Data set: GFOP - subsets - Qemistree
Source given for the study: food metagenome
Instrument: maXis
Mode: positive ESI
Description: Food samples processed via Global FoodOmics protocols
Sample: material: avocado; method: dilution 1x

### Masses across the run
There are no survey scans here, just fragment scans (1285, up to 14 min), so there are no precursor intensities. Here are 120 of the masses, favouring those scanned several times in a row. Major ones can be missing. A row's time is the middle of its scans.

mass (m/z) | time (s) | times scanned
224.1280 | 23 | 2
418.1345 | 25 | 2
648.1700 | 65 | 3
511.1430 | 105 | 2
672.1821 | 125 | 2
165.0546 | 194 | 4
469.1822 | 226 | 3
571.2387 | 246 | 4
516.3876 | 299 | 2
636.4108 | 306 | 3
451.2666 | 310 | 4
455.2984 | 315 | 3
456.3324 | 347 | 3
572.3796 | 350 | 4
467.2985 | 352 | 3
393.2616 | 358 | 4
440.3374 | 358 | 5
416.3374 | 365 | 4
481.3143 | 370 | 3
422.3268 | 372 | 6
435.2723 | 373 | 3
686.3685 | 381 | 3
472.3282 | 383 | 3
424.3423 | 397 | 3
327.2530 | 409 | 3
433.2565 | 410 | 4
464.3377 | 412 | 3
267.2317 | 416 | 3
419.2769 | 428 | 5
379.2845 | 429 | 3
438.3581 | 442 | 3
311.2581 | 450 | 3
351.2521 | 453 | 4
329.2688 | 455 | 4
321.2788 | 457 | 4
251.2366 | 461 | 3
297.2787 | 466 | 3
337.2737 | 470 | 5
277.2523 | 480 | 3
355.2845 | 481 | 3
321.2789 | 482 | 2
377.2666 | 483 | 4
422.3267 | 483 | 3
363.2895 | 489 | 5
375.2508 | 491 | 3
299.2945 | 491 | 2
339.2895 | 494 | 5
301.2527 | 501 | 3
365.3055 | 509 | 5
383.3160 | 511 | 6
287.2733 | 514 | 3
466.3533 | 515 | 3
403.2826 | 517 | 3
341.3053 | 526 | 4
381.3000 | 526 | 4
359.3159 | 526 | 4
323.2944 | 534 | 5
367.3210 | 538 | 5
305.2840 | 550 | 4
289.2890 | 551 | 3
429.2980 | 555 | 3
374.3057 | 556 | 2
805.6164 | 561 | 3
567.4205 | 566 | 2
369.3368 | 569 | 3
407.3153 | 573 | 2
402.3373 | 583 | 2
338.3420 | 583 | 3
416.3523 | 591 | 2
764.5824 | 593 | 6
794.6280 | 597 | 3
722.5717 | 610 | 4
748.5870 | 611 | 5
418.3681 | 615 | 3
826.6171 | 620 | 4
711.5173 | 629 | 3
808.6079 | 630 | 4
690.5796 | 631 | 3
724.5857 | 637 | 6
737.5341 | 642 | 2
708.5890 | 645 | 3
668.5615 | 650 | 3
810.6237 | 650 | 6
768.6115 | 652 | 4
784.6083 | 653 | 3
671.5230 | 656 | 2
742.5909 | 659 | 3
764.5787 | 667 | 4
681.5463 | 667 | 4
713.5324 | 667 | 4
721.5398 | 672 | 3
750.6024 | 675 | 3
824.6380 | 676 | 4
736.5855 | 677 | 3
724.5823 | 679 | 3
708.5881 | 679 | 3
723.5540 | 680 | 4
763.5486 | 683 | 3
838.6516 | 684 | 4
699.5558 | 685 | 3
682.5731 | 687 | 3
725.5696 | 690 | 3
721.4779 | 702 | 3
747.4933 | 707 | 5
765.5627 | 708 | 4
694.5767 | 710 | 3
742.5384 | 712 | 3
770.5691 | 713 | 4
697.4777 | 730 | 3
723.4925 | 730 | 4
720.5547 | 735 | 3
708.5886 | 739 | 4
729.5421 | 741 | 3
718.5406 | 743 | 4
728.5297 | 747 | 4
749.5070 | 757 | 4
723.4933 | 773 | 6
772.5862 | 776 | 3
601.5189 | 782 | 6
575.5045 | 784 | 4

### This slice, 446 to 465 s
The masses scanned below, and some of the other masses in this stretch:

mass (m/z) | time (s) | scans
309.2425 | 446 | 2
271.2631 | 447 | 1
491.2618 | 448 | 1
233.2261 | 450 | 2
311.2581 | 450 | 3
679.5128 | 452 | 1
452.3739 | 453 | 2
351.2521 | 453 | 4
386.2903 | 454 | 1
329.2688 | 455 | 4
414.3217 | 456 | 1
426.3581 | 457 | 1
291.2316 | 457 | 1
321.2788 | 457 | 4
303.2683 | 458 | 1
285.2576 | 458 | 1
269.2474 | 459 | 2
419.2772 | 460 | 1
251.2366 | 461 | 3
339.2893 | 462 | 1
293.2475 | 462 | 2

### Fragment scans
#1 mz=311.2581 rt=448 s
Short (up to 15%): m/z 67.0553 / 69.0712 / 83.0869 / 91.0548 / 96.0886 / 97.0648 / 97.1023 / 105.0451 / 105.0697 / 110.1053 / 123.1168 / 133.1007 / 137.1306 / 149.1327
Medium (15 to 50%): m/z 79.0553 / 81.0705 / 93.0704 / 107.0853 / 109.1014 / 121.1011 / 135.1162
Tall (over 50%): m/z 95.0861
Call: Composition C19H35O3+; not identified further. Estimated probability 1.00.
Peak assignments: 149.1327 C11H17+ | 123.1168 C9H15+ | 109.1014 C8H13+ | 107.0853 C8H11+ | 105.0697 C8H9+ | 97.1023 C7H13+ | 97.0648 C6H9O+ | 95.0861 C7H11+ | 93.0704 C7H9+ | 91.0548 C7H7+ | 81.0705 C6H9+ | 79.0553 C6H7+ | 67.0553 C5H7+

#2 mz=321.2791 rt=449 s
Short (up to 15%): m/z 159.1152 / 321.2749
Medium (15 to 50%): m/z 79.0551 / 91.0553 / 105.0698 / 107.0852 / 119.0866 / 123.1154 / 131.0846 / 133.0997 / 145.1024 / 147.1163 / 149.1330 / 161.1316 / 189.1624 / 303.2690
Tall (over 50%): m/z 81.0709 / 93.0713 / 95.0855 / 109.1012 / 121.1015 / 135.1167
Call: Tentatively the lipid FA 21:3 (C21H36O2, [M+H]+). Estimated probability 0.56.
Peak assignments: 303.2690 C21H35O+ | 149.1330 C11H17+ | 147.1163 C11H15+ | 119.0866 C9H11+ | 109.1012 C8H13+ | 107.0852 C8H11+ | 105.0698 C8H9+ | 95.0855 C7H11+ | 91.0553 C7H7+ | 81.0709 C6H9+ | 79.0551 C6H7+

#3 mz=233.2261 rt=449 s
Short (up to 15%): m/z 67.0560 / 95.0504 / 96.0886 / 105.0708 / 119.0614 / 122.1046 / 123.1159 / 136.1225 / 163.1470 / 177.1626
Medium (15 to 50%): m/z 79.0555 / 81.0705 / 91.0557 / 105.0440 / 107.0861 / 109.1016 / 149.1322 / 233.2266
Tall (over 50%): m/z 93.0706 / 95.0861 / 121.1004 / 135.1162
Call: Tentative composition C17H29+. This scan alone may not settle the call. Estimated probability 0.81.
Peak assignments: 233.2266 C17H29+ (precursor) | 149.1322 C11H17+ | 109.1016 C8H13+ | 107.0861 C8H11+ | 105.0708 C8H9+ | 95.0861 C7H11+ | 93.0706 C7H9+ | 81.0705 C6H9+

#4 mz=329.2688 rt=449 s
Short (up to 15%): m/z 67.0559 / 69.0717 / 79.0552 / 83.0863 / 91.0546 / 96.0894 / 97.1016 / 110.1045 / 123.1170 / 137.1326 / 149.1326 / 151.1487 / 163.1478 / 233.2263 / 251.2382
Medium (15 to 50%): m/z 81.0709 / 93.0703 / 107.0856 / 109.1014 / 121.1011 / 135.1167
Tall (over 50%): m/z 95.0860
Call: Tentatively Avocadene 1-acetate, C=CCCCCCCCCCCCC(O)CC(O)COC(C)=O or a related isomer (C19H36O4, [M+H]+). Estimated probability 0.67. Class: Fatty Acyls.
Peak assignments: 251.2382 C17H31O+ | 233.2263 C17H29+ | 151.1487 C11H19+ | 149.1326 C11H17+ | 137.1326 C10H17+ | 123.1170 C9H15+ | 109.1014 C8H13+ | 107.0856 C8H11+ | 97.1016 C7H13+ | 95.0860 C7H11+ | 93.0703 C7H9+ | 83.0863 C6H11+ | 81.0709 C6H9+ | 79.0552 C6H7+

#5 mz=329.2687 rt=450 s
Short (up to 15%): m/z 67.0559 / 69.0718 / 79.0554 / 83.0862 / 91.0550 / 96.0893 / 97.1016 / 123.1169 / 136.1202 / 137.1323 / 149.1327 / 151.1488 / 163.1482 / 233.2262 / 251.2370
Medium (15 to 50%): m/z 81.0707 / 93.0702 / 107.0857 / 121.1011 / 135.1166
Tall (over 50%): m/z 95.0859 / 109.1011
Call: Tentatively Avocadene 1-acetate, C=CCCCCCCCCCCCC(O)CC(O)COC(C)=O or a related isomer (C19H36O4, [M+H]+). Estimated probability 0.66. Class: Fatty Acyls.
Peak assignments: 251.2370 C17H31O+ | 233.2262 C17H29+ | 149.1327 C11H17+ | 137.1323 C10H17+ | 123.1169 C9H15+ | 109.1011 C8H13+ | 107.0857 C8H11+ | 97.1016 C7H13+ | 95.0859 C7H11+ | 93.0702 C7H9+ | 83.0862 C6H11+ | 81.0707 C6H9+

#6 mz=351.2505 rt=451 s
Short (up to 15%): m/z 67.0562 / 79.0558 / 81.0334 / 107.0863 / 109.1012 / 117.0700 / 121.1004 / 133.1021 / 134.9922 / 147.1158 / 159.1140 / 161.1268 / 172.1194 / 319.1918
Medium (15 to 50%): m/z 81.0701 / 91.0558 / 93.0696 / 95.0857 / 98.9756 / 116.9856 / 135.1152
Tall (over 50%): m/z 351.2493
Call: Likely formula C19H36O4 ([M+Na]+, ion C19H36NaO4+). Estimated probability 0.75.
Candidates for C19H36O4 [M+Na]+, with the chance of each: 1,2-dihydroxyheptadec-16-en-4-yl acetate, C=CCCCCCCCCCCCC(CC(O)CO)OC(C)=O (10%) | Avocadene 1-acetate, C=CCCCCCCCCCCCC(O)CC(O)COC(C)=O (6%) | none of these (84%)
Peak assignments: 351.2493 C19H36NaO4+ (precursor) | 133.1021 C10H13+ | 117.0700 C9H9+ | 109.1012 C8H13+ | 107.0863 C8H11+ | 95.0857 C7H11+ | 93.0696 C7H9+ | 81.0701 C6H9+ | 81.0334 C5H5O+

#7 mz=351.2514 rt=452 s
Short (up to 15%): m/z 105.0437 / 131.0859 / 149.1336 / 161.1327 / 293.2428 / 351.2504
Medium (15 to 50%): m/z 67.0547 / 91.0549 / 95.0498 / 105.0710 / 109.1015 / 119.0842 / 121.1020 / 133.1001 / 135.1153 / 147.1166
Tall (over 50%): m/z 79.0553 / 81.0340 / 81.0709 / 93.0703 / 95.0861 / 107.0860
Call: Composition C19H36NaO4+; not identified further. Estimated probability 0.92. Class: Fatty Acyls. This ion alone may not settle the call.
Peak assignments: 351.2504 C19H36NaO4+ (precursor) | 161.1327 C12H17+ | 149.1336 C11H17+ | 147.1166 C11H15+ | 131.0859 C10H11+ | 109.1015 C8H13+ | 107.0860 C8H11+ | 95.0861 C7H11+ | 95.0498 C6H7O+ | 93.0703 C7H9+ | 91.0549 C7H7+ | 81.0709 C6H9+ | 81.0340 C5H5O+ | 79.0553 C6H7+ | 67.0547 C5H7+

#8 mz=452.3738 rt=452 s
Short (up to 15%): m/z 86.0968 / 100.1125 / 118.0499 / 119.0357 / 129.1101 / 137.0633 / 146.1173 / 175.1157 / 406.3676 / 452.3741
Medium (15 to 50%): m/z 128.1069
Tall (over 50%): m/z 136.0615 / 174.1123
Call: Tentative composition C27H50NO4+. Estimated probability 0.86. Class: Fatty Acyls. This scan alone may not settle the call.
Peak assignments: 452.3741 C27H50NO4+ (precursor) | 174.1123 C8H16NO3+ | 146.1173 C7H16NO2+ | 136.0615 C4H10NO4+ | 128.1069 C7H14NO+ | 118.0499 C4H8NO3+

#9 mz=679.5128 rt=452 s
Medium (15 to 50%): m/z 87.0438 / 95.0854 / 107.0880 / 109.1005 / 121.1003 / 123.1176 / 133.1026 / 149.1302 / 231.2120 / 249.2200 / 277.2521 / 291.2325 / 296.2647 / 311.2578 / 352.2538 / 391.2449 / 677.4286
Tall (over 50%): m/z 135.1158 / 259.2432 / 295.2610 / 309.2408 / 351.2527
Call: Comes out with scan 4, and the two masses fit one molecule, C19H36O4, as [M+H]+ there and [2M+Na]+ here. From this scan alone: Tentative composition C40H71O8+. Estimated probability 0.60.
Peak assignments: 351.2527 C21H35O4+ | 311.2578 C19H35O3+ | 291.2325 C19H31O2+ | 277.2521 C19H33O+ | 259.2432 C19H31+ | 231.2120 C17H27+ | 123.1176 C9H15+ | 109.1005 C8H13+ | 95.0854 C7H11+ | 87.0438 C4H7O2+

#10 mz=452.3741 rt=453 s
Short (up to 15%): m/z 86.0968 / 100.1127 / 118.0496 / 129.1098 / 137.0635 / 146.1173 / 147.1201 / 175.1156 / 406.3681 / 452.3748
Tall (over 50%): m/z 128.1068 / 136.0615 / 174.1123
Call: Tentative composition C27H50NO4+. This scan alone may not settle the call. Estimated probability 0.78.
Peak assignments: 452.3748 C27H50NO4+ (precursor) | 174.1123 C8H16NO3+ | 146.1173 C7H16NO2+ | 136.0615 C4H10NO4+ | 128.1068 C7H14NO+ | 118.0496 C4H8NO3+

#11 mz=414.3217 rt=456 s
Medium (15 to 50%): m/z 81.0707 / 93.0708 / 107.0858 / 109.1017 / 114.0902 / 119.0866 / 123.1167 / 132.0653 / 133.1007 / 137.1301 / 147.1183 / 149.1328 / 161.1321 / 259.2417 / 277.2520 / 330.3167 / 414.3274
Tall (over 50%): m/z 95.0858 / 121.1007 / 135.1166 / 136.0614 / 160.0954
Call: Tentative composition C23H44NO5+. Estimated probability 0.74.
Peak assignments: 277.2520 C19H33O+ | 161.1321 C12H17+ | 149.1328 C11H17+ | 136.0614 C4H10NO4+ | 133.1007 C10H13+ | 132.0653 C5H10NO3+ | 123.1167 C9H15+ | 119.0866 C9H11+ | 109.1017 C8H13+ | 107.0858 C8H11+ | 95.0858 C7H11+ | 93.0708 C7H9+ | 81.0707 C6H9+

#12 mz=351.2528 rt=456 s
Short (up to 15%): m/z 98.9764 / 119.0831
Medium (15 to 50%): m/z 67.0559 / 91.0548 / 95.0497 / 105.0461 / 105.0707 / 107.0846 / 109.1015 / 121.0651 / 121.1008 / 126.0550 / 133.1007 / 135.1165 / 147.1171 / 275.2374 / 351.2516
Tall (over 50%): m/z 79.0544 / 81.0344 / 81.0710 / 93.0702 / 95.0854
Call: Composition C21H35O4+; not identified further. Estimated probability 0.96.
Peak assignments: 351.2516 C21H35O4+ (precursor) | 275.2374 C19H31O+ | 147.1171 C11H15+ | 133.1007 C10H13+ | 121.0651 C8H9O+ | 109.1015 C8H13+ | 105.0707 C8H9+ | 95.0854 C7H11+ | 95.0497 C6H7O+ | 93.0702 C7H9+ | 91.0548 C7H7+ | 81.0344 C5H5O+ | 79.0544 C6H7+

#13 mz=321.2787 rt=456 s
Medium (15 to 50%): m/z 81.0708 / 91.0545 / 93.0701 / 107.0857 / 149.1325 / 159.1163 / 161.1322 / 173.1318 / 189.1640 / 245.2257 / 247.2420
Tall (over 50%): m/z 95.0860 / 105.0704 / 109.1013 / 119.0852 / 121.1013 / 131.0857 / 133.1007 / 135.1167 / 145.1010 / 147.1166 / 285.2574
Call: Likely formula C21H36O2 ([M+H]+, ion C21H37O2+). Estimated probability 0.73.
Candidates for C21H36O2 [M+H]+, with the chance of each: pregnanediol, CC(O)C1CCC2C3CCC4CC(O)CCC4(C)C3CCC12C (28%) | bolasterone m, CC1CC2CC(O)CCC2(C)C2CCC3(C)C(CCC3(C)O)C12 (5%) | none of these (67%)
Peak assignments: 285.2574 C21H33+ | 247.2420 C18H31+ | 189.1640 C14H21+ | 173.1318 C13H17+ | 161.1322 C12H17+ | 159.1163 C12H15+ | 149.1325 C11H17+ | 147.1166 C11H15+ | 145.1010 C11H13+ | 133.1007 C10H13+ | 131.0857 C10H11+ | 119.0852 C9H11+ | 109.1013 C8H13+ | 107.0857 C8H11+ | 105.0704 C8H9+ | 95.0860 C7H11+ | 93.0701 C7H9+ | 91.0545 C7H7+ | 81.0708 C6H9+

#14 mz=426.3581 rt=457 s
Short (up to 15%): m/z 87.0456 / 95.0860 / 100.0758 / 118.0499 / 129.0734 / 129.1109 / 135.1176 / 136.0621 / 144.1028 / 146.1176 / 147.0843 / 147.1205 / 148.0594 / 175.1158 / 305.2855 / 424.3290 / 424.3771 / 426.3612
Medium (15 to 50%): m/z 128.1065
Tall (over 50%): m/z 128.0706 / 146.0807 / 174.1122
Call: Composition C25H48NO4+; not identified further. Estimated probability 0.97.
Peak assignments: 426.3612 C25H48NO4+ (precursor) | 174.1122 C8H16NO3+ | 146.1176 C7H16NO2+ | 146.0807 C6H12NO3+ | 128.1065 C7H14NO+ | 128.0706 C6H10NO2+ | 118.0499 C4H8NO3+

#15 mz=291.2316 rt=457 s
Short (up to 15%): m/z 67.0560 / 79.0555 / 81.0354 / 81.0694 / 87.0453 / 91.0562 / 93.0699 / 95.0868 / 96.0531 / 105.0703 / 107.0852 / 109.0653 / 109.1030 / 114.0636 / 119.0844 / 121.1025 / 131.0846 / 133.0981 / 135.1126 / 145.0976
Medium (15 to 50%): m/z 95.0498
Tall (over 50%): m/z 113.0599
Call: Tentative composition C19H31O2+. This ion alone may not settle the call. Estimated probability 0.89.
Peak assignments: 113.0599 C6H9O2+ | 107.0852 C8H11+ | 95.0498 C6H7O+ | 93.0699 C7H9+ | 81.0694 C6H9+

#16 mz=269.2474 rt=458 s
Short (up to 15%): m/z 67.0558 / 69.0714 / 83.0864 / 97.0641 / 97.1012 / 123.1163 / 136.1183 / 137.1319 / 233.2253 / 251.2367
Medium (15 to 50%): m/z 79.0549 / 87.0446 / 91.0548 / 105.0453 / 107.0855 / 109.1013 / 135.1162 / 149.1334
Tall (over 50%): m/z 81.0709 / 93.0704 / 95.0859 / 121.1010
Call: Composition C17H33O2+; not identified further. Estimated probability 1.00.
Peak assignments: 251.2367 C17H31O+ | 137.1319 C10H17+ | 123.1163 C9H15+ | 109.1013 C8H13+ | 107.0855 C8H11+ | 97.1012 C7H13+ | 97.0641 C6H9O+ | 95.0859 C7H11+ | 93.0704 C7H9+ | 91.0548 C7H7+ | 87.0446 C4H7O2+ | 83.0864 C6H11+ | 81.0709 C6H9+ | 79.0549 C6H7+

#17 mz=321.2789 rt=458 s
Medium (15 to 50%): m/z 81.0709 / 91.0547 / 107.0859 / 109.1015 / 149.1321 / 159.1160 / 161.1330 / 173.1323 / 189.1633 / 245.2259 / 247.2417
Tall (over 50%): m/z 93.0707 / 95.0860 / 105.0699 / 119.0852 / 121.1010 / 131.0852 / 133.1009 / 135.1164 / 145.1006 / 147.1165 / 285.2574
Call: Likely formula C21H36O2 ([M+H]+, ion C21H37O2+). Estimated probability 0.73.
Candidates for C21H36O2 [M+H]+, with the chance of each: pregnanediol, CC(O)C1CCC2C3CCC4CC(O)CCC4(C)C3CCC12C (28%) | bolasterone m, CC1CC2CC(O)CCC2(C)C2CCC3(C)C(CCC3(C)O)C12 (5%) | none of these (67%)
Peak assignments: 285.2574 C21H33+ | 247.2417 C18H31+ | 245.2259 C18H29+ | 189.1633 C14H21+ | 173.1323 C13H17+ | 161.1330 C12H17+ | 159.1160 C12H15+ | 149.1321 C11H17+ | 147.1165 C11H15+ | 145.1006 C11H13+ | 133.1009 C10H13+ | 131.0852 C10H11+ | 119.0852 C9H11+ | 109.1015 C8H13+ | 107.0859 C8H11+ | 105.0699 C8H9+ | 95.0860 C7H11+ | 93.0707 C7H9+ | 91.0547 C7H7+ | 81.0709 C6H9+

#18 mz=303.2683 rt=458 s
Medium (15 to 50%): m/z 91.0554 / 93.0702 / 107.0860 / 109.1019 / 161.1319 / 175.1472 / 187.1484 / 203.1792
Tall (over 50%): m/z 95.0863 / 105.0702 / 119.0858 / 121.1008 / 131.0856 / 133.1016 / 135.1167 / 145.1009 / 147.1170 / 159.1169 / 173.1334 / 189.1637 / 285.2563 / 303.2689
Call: Elutes with scan 2, and together they fit one molecule, C21H36O2, as [M+H]+ there and [M+H-H2O]+ here. That would make the ion C21H35O+.
Peak assignments: 303.2689 C21H35O+ (precursor) | 203.1792 C15H23+ | 189.1637 C14H21+ | 187.1484 C14H19+ | 173.1334 C13H17+ | 161.1319 C12H17+ | 159.1169 C12H15+ | 147.1170 C11H15+ | 145.1009 C11H13+ | 133.1016 C10H13+ | 131.0856 C10H11+ | 119.0858 C9H11+ | 109.1019 C8H13+ | 107.0860 C8H11+ | 105.0702 C8H9+ | 95.0863 C7H11+ | 93.0702 C7H9+

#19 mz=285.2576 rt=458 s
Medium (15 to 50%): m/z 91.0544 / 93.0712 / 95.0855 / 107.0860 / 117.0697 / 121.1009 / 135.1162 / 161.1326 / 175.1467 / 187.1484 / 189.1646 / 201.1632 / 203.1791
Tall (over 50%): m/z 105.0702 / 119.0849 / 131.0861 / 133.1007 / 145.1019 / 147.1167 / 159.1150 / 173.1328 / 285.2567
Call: Comes out with scan 2, and the two masses fit one molecule, C21H36O2, as [M+H]+ there and [M+H-2H2O]+ here. So this ion is probably C21H33+.
Peak assignments: 285.2567 C21H33+ (precursor) | 203.1791 C15H23+ | 201.1632 C15H21+ | 189.1646 C14H21+ | 187.1484 C14H19+ | 173.1328 C13H17+ | 161.1326 C12H17+ | 147.1167 C11H15+ | 145.1019 C11H13+ | 133.1007 C10H13+ | 131.0861 C10H11+ | 119.0849 C9H11+ | 117.0697 C9H9+ | 107.0860 C8H11+ | 105.0702 C8H9+ | 95.0855 C7H11+ | 91.0544 C7H7+

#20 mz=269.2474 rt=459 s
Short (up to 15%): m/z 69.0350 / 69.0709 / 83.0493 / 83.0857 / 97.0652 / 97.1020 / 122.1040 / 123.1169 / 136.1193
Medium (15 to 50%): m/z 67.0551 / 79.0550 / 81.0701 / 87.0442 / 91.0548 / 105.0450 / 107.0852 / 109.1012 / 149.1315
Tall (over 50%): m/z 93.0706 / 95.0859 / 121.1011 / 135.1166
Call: Composition C17H33O2+; not identified further. Estimated probability 1.00.
Peak assignments: 123.1169 C9H15+ | 109.1012 C8H13+ | 107.0852 C8H11+ | 97.1020 C7H13+ | 97.0652 C6H9O+ | 95.0859 C7H11+ | 93.0706 C7H9+ | 91.0548 C7H7+ | 87.0442 C4H7O2+ | 83.0857 C6H11+ | 83.0493 C5H7O+ | 81.0701 C6H9+ | 79.0550 C6H7+ | 69.0709 C5H9+ | 67.0551 C5H7+

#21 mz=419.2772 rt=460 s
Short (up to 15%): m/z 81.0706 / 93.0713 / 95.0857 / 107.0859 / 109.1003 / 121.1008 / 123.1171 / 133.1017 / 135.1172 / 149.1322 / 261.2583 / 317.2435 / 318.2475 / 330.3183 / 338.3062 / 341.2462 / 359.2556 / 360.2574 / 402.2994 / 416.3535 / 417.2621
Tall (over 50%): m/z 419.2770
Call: Tentative composition C23H40NaO5+. Estimated probability 0.84.
Peak assignments: 419.2770 C23H40NaO5+ (precursor) | 359.2556 C21H36NaO3+ | 341.2462 C21H34NaO2+ | 261.2583 C19H33+ | 149.1322 C11H17+ | 133.1017 C10H13+ | 123.1171 C9H15+ | 107.0859 C8H11+ | 95.0857 C7H11+ | 81.0706 C6H9+

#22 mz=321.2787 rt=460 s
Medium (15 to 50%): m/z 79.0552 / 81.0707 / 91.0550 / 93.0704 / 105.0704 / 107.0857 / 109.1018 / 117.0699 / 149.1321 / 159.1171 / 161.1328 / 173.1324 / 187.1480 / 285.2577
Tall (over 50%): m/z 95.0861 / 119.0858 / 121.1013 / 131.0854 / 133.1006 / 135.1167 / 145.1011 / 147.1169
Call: Likely formula C21H36O2 ([M+H]+, ion C21H37O2+). Estimated probability 0.72.
Candidates for C21H36O2 [M+H]+, with the chance of each: pregnanediol, CC(O)C1CCC2C3CCC4CC(O)CCC4(C)C3CCC12C (28%) | bolasterone m, CC1CC2CC(O)CCC2(C)C2CCC3(C)C(CCC3(C)O)C12 (5%) | none of these (67%)
Peak assignments: 285.2577 C21H33+ | 173.1324 C13H17+ | 161.1328 C12H17+ | 159.1171 C12H15+ | 149.1321 C11H17+ | 147.1169 C11H15+ | 145.1011 C11H13+ | 133.1006 C10H13+ | 131.0854 C10H11+ | 119.0858 C9H11+ | 117.0699 C9H9+ | 109.1018 C8H13+ | 107.0857 C8H11+ | 105.0704 C8H9+ | 95.0861 C7H11+ | 93.0704 C7H9+ | 91.0550 C7H7+ | 81.0707 C6H9+ | 79.0552 C6H7+

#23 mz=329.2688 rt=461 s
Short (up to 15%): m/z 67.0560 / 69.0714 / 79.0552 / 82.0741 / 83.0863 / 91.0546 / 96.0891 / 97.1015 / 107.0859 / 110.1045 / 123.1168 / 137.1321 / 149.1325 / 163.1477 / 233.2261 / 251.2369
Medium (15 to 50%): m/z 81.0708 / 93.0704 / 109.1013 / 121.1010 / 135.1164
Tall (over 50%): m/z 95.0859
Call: Tentatively Avocadene 1-acetate, C=CCCCCCCCCCCCC(O)CC(O)COC(C)=O or a related isomer (C19H36O4, [M+H]+). Estimated probability 0.67.
Peak assignments: 251.2369 C17H31O+ | 233.2261 C17H29+ | 149.1325 C11H17+ | 137.1321 C10H17+ | 123.1168 C9H15+ | 109.1013 C8H13+ | 107.0859 C8H11+ | 97.1015 C7H13+ | 95.0859 C7H11+ | 93.0704 C7H9+ | 83.0863 C6H11+ | 81.0708 C6H9+ | 79.0552 C6H7+

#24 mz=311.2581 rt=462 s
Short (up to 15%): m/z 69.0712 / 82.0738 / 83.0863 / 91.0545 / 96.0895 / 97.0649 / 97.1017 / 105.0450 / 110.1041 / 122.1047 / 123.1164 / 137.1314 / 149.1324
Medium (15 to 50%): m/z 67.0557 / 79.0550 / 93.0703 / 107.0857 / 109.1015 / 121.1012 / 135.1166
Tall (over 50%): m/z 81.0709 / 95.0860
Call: Composition C19H35O3+; not identified further. Estimated probability 1.00. Class: Fatty Acyls.
Peak assignments: 149.1324 C11H17+ | 123.1164 C9H15+ | 109.1015 C8H13+ | 107.0857 C8H11+ | 97.1017 C7H13+ | 95.0860 C7H11+ | 93.0703 C7H9+ | 91.0545 C7H7+ | 83.0863 C6H11+ | 81.0709 C6H9+ | 79.0550 C6H7+

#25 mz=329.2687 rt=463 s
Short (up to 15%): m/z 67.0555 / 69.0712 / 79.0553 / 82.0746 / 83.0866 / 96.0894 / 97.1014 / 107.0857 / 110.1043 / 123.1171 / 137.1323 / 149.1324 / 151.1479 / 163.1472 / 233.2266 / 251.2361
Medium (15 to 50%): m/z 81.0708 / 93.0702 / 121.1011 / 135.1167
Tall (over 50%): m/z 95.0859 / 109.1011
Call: Tentatively Avocadene 1-acetate, C=CCCCCCCCCCCCC(O)CC(O)COC(C)=O or a related isomer (C19H36O4, [M+H]+). Estimated probability 0.67. Class: Fatty Acyls.
Peak assignments: 233.2266 C17H29+ | 149.1324 C11H17+ | 137.1323 C10H17+ | 123.1171 C9H15+ | 109.1011 C8H13+ | 107.0857 C8H11+ | 97.1014 C7H13+ | 95.0859 C7H11+ | 93.0702 C7H9+ | 83.0866 C6H11+ | 81.0708 C6H9+ | 79.0553 C6H7+

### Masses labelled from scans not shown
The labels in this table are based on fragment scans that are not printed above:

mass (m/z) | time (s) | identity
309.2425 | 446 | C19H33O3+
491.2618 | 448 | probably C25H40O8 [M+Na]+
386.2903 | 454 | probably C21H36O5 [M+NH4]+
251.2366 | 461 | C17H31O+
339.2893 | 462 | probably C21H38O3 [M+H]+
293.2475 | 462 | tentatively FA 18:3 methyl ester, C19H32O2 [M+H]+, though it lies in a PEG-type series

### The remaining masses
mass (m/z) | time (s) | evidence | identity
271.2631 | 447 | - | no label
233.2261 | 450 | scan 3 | tentatively C17H29+, in a PEG-type series, so probably a contaminant
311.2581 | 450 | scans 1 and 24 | C19H35O3+
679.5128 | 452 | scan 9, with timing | tentatively C40H71O8+, though it may just be [2M+Na]+ of the molecule that gives 329.2688 (tentatively Avocadene 1-acetate or an isomer)
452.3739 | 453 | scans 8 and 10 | tentatively C27H50NO4+
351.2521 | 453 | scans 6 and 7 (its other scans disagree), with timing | probably C19H36O4 [M+Na]+, though it may just be [M+H-H2O]+ of the molecule that gives 386.2903 (C21H36O5)
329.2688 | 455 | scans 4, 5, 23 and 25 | tentatively Avocadene 1-acetate or an isomer, C19H36O4 [M+H]+
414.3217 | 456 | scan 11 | tentatively C23H44NO5+
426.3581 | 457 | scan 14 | C25H48NO4+
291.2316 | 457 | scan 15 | tentatively C19H31O2+
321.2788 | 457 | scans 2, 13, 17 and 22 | tentatively FA 21:3, C21H36O2 [M+H]+, though it lies in a PEG-type series
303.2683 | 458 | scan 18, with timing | probably [M+H-H2O]+ of the molecule that gives 321.2788 (tentatively FA 21:3), though it lies in a PEG-type series
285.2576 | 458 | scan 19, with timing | probably [M+H-2H2O]+ of the molecule that gives 321.2788 (tentatively FA 21:3), though it lies in a PEG-type series
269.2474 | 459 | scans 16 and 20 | C17H33O2+
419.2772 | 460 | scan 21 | tentatively C23H40NaO5+

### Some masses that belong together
- At 457 s, 3 masses probably come from one molecule, tentatively FA 21:3 (C21H36O2), though it lies in a PEG-type series: 321.2788 [M+H]+, 303.2683 [M+H-H2O]+ and 285.2576 [M+H-2H2O]+.